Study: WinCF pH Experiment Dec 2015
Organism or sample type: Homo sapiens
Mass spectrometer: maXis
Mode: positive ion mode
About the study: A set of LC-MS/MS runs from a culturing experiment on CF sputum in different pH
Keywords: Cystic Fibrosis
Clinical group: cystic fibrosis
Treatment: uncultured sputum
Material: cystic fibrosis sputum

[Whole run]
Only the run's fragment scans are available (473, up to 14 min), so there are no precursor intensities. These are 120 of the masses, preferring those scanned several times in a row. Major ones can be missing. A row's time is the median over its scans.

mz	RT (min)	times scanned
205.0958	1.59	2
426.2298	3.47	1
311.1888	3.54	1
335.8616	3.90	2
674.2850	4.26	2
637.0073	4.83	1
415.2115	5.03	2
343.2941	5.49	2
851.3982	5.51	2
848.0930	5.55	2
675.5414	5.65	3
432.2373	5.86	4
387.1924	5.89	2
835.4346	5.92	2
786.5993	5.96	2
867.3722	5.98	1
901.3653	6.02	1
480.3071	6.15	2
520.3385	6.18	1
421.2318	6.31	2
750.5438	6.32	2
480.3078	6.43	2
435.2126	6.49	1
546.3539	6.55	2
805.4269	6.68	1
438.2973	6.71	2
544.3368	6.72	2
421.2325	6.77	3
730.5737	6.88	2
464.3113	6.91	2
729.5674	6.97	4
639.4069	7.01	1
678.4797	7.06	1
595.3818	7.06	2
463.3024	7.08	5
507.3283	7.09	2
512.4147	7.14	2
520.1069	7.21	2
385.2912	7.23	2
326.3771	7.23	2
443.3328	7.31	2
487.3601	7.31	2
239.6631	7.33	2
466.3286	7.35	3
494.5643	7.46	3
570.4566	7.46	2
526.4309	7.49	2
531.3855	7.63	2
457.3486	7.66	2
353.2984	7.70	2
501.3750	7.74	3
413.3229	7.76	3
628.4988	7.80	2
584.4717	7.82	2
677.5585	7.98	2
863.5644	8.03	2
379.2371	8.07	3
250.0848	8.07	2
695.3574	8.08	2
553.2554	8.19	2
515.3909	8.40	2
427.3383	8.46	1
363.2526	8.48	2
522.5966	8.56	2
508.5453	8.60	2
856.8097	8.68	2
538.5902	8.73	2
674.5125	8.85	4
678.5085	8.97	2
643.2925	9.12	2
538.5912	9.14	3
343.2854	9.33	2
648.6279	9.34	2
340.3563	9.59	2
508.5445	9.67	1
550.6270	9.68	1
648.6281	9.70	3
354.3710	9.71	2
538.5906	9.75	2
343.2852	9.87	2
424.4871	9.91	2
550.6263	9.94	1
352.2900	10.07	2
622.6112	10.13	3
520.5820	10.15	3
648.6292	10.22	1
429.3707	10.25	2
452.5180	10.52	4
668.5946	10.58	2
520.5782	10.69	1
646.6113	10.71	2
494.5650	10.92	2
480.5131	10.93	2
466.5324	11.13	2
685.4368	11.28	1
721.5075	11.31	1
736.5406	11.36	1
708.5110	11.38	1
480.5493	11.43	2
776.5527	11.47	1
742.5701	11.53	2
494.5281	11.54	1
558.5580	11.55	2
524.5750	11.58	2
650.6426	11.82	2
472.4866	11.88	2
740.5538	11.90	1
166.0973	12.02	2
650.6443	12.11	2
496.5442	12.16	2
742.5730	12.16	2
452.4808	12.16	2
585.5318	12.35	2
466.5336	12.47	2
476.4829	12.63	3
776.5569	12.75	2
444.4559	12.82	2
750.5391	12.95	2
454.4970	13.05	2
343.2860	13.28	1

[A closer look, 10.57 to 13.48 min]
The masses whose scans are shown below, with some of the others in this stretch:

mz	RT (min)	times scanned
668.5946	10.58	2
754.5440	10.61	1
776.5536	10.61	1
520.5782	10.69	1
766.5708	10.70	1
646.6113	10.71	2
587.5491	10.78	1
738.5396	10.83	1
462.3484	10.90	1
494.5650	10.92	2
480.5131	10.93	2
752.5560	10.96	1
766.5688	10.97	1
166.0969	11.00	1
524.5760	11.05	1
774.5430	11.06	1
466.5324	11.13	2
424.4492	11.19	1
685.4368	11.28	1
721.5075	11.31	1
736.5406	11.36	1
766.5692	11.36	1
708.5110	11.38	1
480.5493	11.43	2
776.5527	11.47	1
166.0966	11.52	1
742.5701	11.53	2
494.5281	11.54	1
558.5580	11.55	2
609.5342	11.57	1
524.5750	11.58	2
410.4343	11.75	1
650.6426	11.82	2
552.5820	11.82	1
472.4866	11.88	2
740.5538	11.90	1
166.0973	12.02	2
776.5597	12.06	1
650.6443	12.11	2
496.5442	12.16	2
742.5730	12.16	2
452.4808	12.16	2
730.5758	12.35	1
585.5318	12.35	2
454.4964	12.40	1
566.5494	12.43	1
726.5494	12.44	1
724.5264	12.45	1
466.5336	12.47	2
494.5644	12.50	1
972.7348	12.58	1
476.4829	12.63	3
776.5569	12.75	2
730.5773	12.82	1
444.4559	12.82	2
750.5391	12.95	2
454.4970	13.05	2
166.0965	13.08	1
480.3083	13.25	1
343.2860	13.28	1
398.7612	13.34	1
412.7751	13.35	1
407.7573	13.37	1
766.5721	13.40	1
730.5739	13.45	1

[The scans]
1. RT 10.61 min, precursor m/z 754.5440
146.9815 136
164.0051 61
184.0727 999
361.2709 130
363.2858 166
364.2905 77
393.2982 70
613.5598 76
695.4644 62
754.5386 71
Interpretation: Tentatively the lipid SM 36:6;O3 (C41H73N2O7P, [M+NH4]+). Estimated probability 0.58.
Peak formulas, by exact mass:
393.2982 C24H41O4+
754.5386 C41H77N3O7P+ precursor

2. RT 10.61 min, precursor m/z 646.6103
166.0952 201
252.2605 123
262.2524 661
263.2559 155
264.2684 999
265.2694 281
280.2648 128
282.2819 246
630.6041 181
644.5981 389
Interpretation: Likely the lipid Cer 42:3;O2 (C42H79NO3, [M+H]+).

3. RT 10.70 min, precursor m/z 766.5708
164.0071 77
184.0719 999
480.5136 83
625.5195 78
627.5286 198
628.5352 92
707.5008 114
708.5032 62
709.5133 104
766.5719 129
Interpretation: Composition C44H81NO7P+; not identified further. Estimated probability 0.98. Class: Glycerophospholipids.
Peak formulas, by exact mass:
480.5136 C32H66NO+
625.5195 C41H69O4+
707.5008 C41H72O7P+
709.5133 C41H74O7P+
766.5719 C44H81NO7P+ precursor

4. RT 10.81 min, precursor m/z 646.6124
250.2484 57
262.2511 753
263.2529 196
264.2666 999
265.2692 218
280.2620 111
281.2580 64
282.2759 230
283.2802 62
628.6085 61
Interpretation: ceramide; Cer 42:3;O2; C42H79NO3; [M+H]+.
Peak formulas, by exact mass:
262.2511 C18H32N+
264.2666 C18H34N+
280.2620 C18H34NO+

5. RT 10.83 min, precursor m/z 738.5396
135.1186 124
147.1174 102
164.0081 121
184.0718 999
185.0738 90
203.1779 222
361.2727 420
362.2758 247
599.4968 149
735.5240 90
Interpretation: Best ion formula, uncertain: C42H77NO7P+. Estimated probability 0.83. Class: Glycerophospholipids.
Peak formulas, by exact mass:
147.1174 C11H15+
203.1779 C15H23+
361.2727 C23H37O3+

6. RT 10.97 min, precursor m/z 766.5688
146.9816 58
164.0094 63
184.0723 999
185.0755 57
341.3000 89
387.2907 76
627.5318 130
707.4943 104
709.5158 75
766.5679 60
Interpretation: Composition C44H81NO7P+; not identified further. Estimated probability 0.98. Class: Glycerophospholipids.
Peak formulas, by exact mass:
164.0094 C4H7NO4P+
627.5318 C41H71O4+
707.4943 C41H72O7P+
709.5158 C41H74O7P+
766.5679 C44H81NO7P+ precursor

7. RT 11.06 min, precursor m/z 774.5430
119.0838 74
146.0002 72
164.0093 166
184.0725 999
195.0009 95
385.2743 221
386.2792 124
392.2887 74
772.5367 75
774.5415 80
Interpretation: Level 4: C45H77NO7P+.
Peak formulas, by exact mass:
146.0002 C4H5NO3P+
164.0093 C4H7NO4P+
386.2792 C21H41NO3P+
392.2887 C20H43NO4P+
774.5415 C45H77NO7P+ precursor

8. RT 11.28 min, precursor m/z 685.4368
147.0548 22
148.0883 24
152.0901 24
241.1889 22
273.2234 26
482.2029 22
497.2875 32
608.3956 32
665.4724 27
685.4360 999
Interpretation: Best ion formula, uncertain: C42H63NaO4P+. Another ion of the same compound would help confirm this.

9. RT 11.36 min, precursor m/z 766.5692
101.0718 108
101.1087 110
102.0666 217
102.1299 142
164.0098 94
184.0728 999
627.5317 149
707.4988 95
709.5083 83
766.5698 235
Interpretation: Composition C44H81NO7P+; not identified further. Estimated probability 0.95. Class: Glycerophospholipids.
Peak formulas, by exact mass:
164.0098 C4H7NO4P+
627.5317 C41H71O4+
707.4988 C41H72O7P+
766.5698 C44H81NO7P+ precursor

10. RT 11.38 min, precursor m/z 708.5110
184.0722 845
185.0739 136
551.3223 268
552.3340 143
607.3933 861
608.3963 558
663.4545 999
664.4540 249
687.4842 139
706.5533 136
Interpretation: Tentatively the lipid PS O-31:0 (C37H74NO9P, [M+H]+). Estimated probability 0.58.
Peak formulas, by exact mass:
607.3933 C31H60O9P+
663.4545 C35H68O9P+
664.4540 C34H67NO9P+

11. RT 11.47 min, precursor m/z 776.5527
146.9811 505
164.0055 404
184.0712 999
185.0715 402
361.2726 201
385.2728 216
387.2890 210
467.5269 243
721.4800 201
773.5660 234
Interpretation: Best ion formula, uncertain: C45H79NO7P+.
Peak formulas, by exact mass:
361.2726 C23H37O3+
385.2728 C25H37O3+
387.2890 C25H39O3+

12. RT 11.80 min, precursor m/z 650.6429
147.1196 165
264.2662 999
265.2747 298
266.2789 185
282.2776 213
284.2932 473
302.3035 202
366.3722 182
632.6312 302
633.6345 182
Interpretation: Cer 18:1;O2/24:0, C42H83NO3, [M+H]+; ceramide by its class-specific fragments.
Peak formulas, by exact mass:
264.2662 C18H34N+
282.2776 C18H36NO+
284.2932 C18H38NO+
302.3035 C18H40NO2+
366.3722 C24H48NO+
632.6312 C42H82NO2+

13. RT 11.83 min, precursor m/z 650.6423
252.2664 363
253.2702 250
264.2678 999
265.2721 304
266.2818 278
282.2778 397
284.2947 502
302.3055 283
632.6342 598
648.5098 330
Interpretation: [M+H]+ of Cer 18:1;O2/24:0, C42H83NO3 (rule-based lipid annotation).
Peak formulas, by exact mass:
252.2664 C17H34N+
264.2678 C18H34N+
266.2818 C18H36N+
282.2778 C18H36NO+
284.2947 C18H38NO+
302.3055 C18H40NO2+
632.6342 C42H82NO2+

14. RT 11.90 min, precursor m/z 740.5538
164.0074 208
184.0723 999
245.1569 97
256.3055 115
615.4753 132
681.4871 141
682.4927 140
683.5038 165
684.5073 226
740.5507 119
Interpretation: Likely the lipid PC O-34:4 (C42H78NO7P, [M+H]+). Estimated probability 0.75.
Peak formulas, by exact mass:
615.4753 C35H68O6P+
681.4871 C39H70O7P+
682.4927 C39H71O7P+•
740.5507 C42H79NO7P+ precursor

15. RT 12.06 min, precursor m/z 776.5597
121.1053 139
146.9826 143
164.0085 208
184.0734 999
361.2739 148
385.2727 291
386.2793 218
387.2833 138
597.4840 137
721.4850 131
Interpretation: Best ion formula, uncertain: C45H79NO7P+. The call may need more than this one scan. Estimated probability 0.61.
Peak formulas, by exact mass:
146.9826 C4H4O4P+
361.2739 C23H37O3+
386.2793 C21H41NO3P+

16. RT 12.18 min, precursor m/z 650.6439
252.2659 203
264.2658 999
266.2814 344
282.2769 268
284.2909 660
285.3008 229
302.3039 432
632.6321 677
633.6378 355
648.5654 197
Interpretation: The fragments point to ceramide: Cer 18:1;O2/24:0, C42H83NO3, [M+H]+.
Peak formulas, by exact mass:
252.2659 C17H34N+
264.2658 C18H34N+
266.2814 C18H36N+
282.2769 C18H36NO+
302.3039 C18H40NO2+
632.6321 C42H82NO2+

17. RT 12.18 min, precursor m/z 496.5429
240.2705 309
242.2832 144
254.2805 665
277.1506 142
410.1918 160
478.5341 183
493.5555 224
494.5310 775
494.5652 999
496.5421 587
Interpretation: Best ion formula, uncertain: C33H70NO+. Much of the strong signal is not assigned to this ion.

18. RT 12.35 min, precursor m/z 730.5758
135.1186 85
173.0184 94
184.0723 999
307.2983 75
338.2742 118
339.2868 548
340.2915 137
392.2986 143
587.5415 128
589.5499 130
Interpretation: Composition C41H81NO7P+; not identified further. Estimated probability 1.00. Class: Glycerophospholipids.
Peak formulas, by exact mass:
307.2983 C21H39O+
339.2868 C21H39O3+
587.5415 C39H71O3+
589.5499 C39H73O3+

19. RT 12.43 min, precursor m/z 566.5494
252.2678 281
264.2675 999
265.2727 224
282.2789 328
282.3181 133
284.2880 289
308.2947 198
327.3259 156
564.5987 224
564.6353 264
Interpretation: [M+H]+ of Cer 18:1;O2/18:0, C36H71NO3 (rule-based lipid annotation).
Peak formulas, by exact mass:
252.2678 C17H34N+
264.2675 C18H34N+
282.2789 C18H36NO+
308.2947 C20H38NO+
327.3259 C21H43O2+

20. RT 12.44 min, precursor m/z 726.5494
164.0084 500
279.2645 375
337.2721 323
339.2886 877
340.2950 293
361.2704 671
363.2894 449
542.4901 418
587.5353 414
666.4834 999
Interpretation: Formula: undetermined. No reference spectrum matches.

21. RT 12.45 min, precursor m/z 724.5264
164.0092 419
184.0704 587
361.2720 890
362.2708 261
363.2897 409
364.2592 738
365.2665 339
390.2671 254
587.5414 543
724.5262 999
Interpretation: Best ion formula, uncertain: C41H75NO7P+. Estimated probability 0.58.
Peak formulas, by exact mass:
164.0092 C4H7NO4P+
361.2720 C23H37O3+
363.2897 C23H39O3+
364.2592 C18H39NO4P+
365.2665 C22H37O4+
587.5414 C39H71O3+
724.5262 C41H75NO7P+ precursor

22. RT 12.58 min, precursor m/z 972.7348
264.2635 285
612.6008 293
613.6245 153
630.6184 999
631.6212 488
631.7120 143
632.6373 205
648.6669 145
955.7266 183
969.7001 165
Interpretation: Tentatively the lipid Hex2Cer 42:2;O2 (C54H101NO13, [M+H]+). Estimated probability 0.58.
Peak formulas, by exact mass:
613.6245 C43H81O+
630.6184 C42H80NO2+
631.7120 C45H91+
648.6669 C43H86NO2+
955.7266 C54H101NO12+•

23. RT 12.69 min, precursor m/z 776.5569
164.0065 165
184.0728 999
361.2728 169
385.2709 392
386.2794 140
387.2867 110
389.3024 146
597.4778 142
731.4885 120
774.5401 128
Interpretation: Best ion formula, uncertain: C45H79NO7P+. Estimated probability 0.73. Class: Glycerophospholipids.
Peak formulas, by exact mass:
361.2728 C23H37O3+
386.2794 C21H41NO3P+
387.2867 C25H39O3+
389.3024 C25H41O3+

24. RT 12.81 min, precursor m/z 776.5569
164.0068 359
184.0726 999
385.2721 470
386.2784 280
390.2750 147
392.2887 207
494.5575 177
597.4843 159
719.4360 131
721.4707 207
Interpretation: Best ion formula, uncertain: C45H79NO7P+. Estimated probability 0.62. Class: Glycerophospholipids.
Peak formulas, by exact mass:
386.2784 C21H41NO3P+
392.2887 C20H43NO4P+

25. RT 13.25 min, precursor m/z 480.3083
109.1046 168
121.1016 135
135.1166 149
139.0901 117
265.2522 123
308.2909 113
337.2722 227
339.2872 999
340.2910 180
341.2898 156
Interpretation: Best ion formula, uncertain: C23H47NO7P+. Estimated probability 0.59. Class: Glycerophospholipids.
Peak formulas, by exact mass:
121.1016 C9H13+
135.1166 C10H15+
265.2522 C18H33O+
337.2722 C21H37O3+
339.2872 C21H39O3+

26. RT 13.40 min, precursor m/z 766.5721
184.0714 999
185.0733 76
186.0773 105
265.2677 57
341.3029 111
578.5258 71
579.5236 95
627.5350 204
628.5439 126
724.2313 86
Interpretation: Lipid: PC O-36:5 (C44H80NO7P, [M+H]+).
Peak formulas, by exact mass:
341.3029 C21H41O3+
627.5350 C41H71O4+
628.5439 C37H75NO4P+

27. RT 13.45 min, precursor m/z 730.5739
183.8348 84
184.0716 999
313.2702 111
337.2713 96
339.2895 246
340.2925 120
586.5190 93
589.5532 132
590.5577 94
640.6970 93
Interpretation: Precursor ion composition C41H81NO7P+; no structure assigned.
Peak formulas, by exact mass:
337.2713 C21H37O3+
339.2895 C21H39O3+
586.5190 C38H68NO3+
589.5532 C39H73O3+
590.5577 C35H77NO3P+

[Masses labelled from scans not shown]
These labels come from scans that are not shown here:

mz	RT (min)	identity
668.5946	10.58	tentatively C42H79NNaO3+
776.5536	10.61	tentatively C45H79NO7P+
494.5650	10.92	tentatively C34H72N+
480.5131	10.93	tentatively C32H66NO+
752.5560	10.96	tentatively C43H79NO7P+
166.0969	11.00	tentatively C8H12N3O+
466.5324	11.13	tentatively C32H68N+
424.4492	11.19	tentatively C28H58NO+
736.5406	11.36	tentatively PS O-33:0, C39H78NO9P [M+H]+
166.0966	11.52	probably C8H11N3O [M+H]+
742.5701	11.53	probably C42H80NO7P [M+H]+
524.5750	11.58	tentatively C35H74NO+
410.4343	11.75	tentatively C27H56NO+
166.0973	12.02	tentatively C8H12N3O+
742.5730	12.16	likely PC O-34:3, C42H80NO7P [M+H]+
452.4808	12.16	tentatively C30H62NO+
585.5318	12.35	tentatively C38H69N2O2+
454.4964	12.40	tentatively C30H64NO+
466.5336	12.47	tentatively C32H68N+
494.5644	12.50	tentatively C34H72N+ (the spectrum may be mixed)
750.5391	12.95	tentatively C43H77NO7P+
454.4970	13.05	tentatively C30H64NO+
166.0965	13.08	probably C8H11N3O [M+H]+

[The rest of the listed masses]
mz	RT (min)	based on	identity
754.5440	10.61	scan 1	tentatively SM 36:6;O3, C41H73N2O7P [M+NH4]+
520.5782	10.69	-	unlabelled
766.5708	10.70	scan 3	C44H81NO7P+
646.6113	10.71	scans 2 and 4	likely Cer 42:3;O2, C42H79NO3 [M+H]+
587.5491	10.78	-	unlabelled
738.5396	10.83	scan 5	tentatively C42H77NO7P+
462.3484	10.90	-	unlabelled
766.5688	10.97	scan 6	C44H81NO7P+
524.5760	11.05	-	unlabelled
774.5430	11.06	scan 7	C45H77NO7P+
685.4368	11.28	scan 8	tentatively C42H63NaO4P+
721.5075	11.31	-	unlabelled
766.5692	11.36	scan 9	C44H81NO7P+
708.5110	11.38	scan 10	tentatively PS O-31:0, C37H74NO9P [M+H]+
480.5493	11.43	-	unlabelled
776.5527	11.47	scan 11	tentatively C45H79NO7P+
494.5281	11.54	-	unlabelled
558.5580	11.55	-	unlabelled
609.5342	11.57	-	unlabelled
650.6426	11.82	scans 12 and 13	Cer 18:1;O2/24:0, C42H83NO3 [M+H]+
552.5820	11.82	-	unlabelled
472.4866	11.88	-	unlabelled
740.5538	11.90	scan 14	likely PC O-34:4, C42H78NO7P [M+H]+
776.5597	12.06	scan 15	tentatively C45H79NO7P+
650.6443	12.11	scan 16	Cer 18:1;O2/24:0, C42H83NO3 [M+H]+
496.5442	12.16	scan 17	tentatively C33H70NO+ (the spectrum may be mixed)
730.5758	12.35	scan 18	C41H81NO7P+
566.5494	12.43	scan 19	Cer 18:1;O2/18:0, C36H71NO3 [M+H]+
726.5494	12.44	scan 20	unlabelled
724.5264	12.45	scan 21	tentatively C41H75NO7P+
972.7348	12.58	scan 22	tentatively Hex2Cer 42:2;O2, C54H101NO13 [M+H]+
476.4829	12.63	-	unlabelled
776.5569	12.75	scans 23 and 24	tentatively C45H79NO7P+
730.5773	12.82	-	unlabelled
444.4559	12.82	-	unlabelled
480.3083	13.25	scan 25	tentatively C23H47NO7P+
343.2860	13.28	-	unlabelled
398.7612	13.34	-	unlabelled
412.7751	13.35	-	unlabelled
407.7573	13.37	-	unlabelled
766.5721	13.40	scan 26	PC O-36:5, C44H80NO7P [M+H]+
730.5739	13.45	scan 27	C41H81NO7P+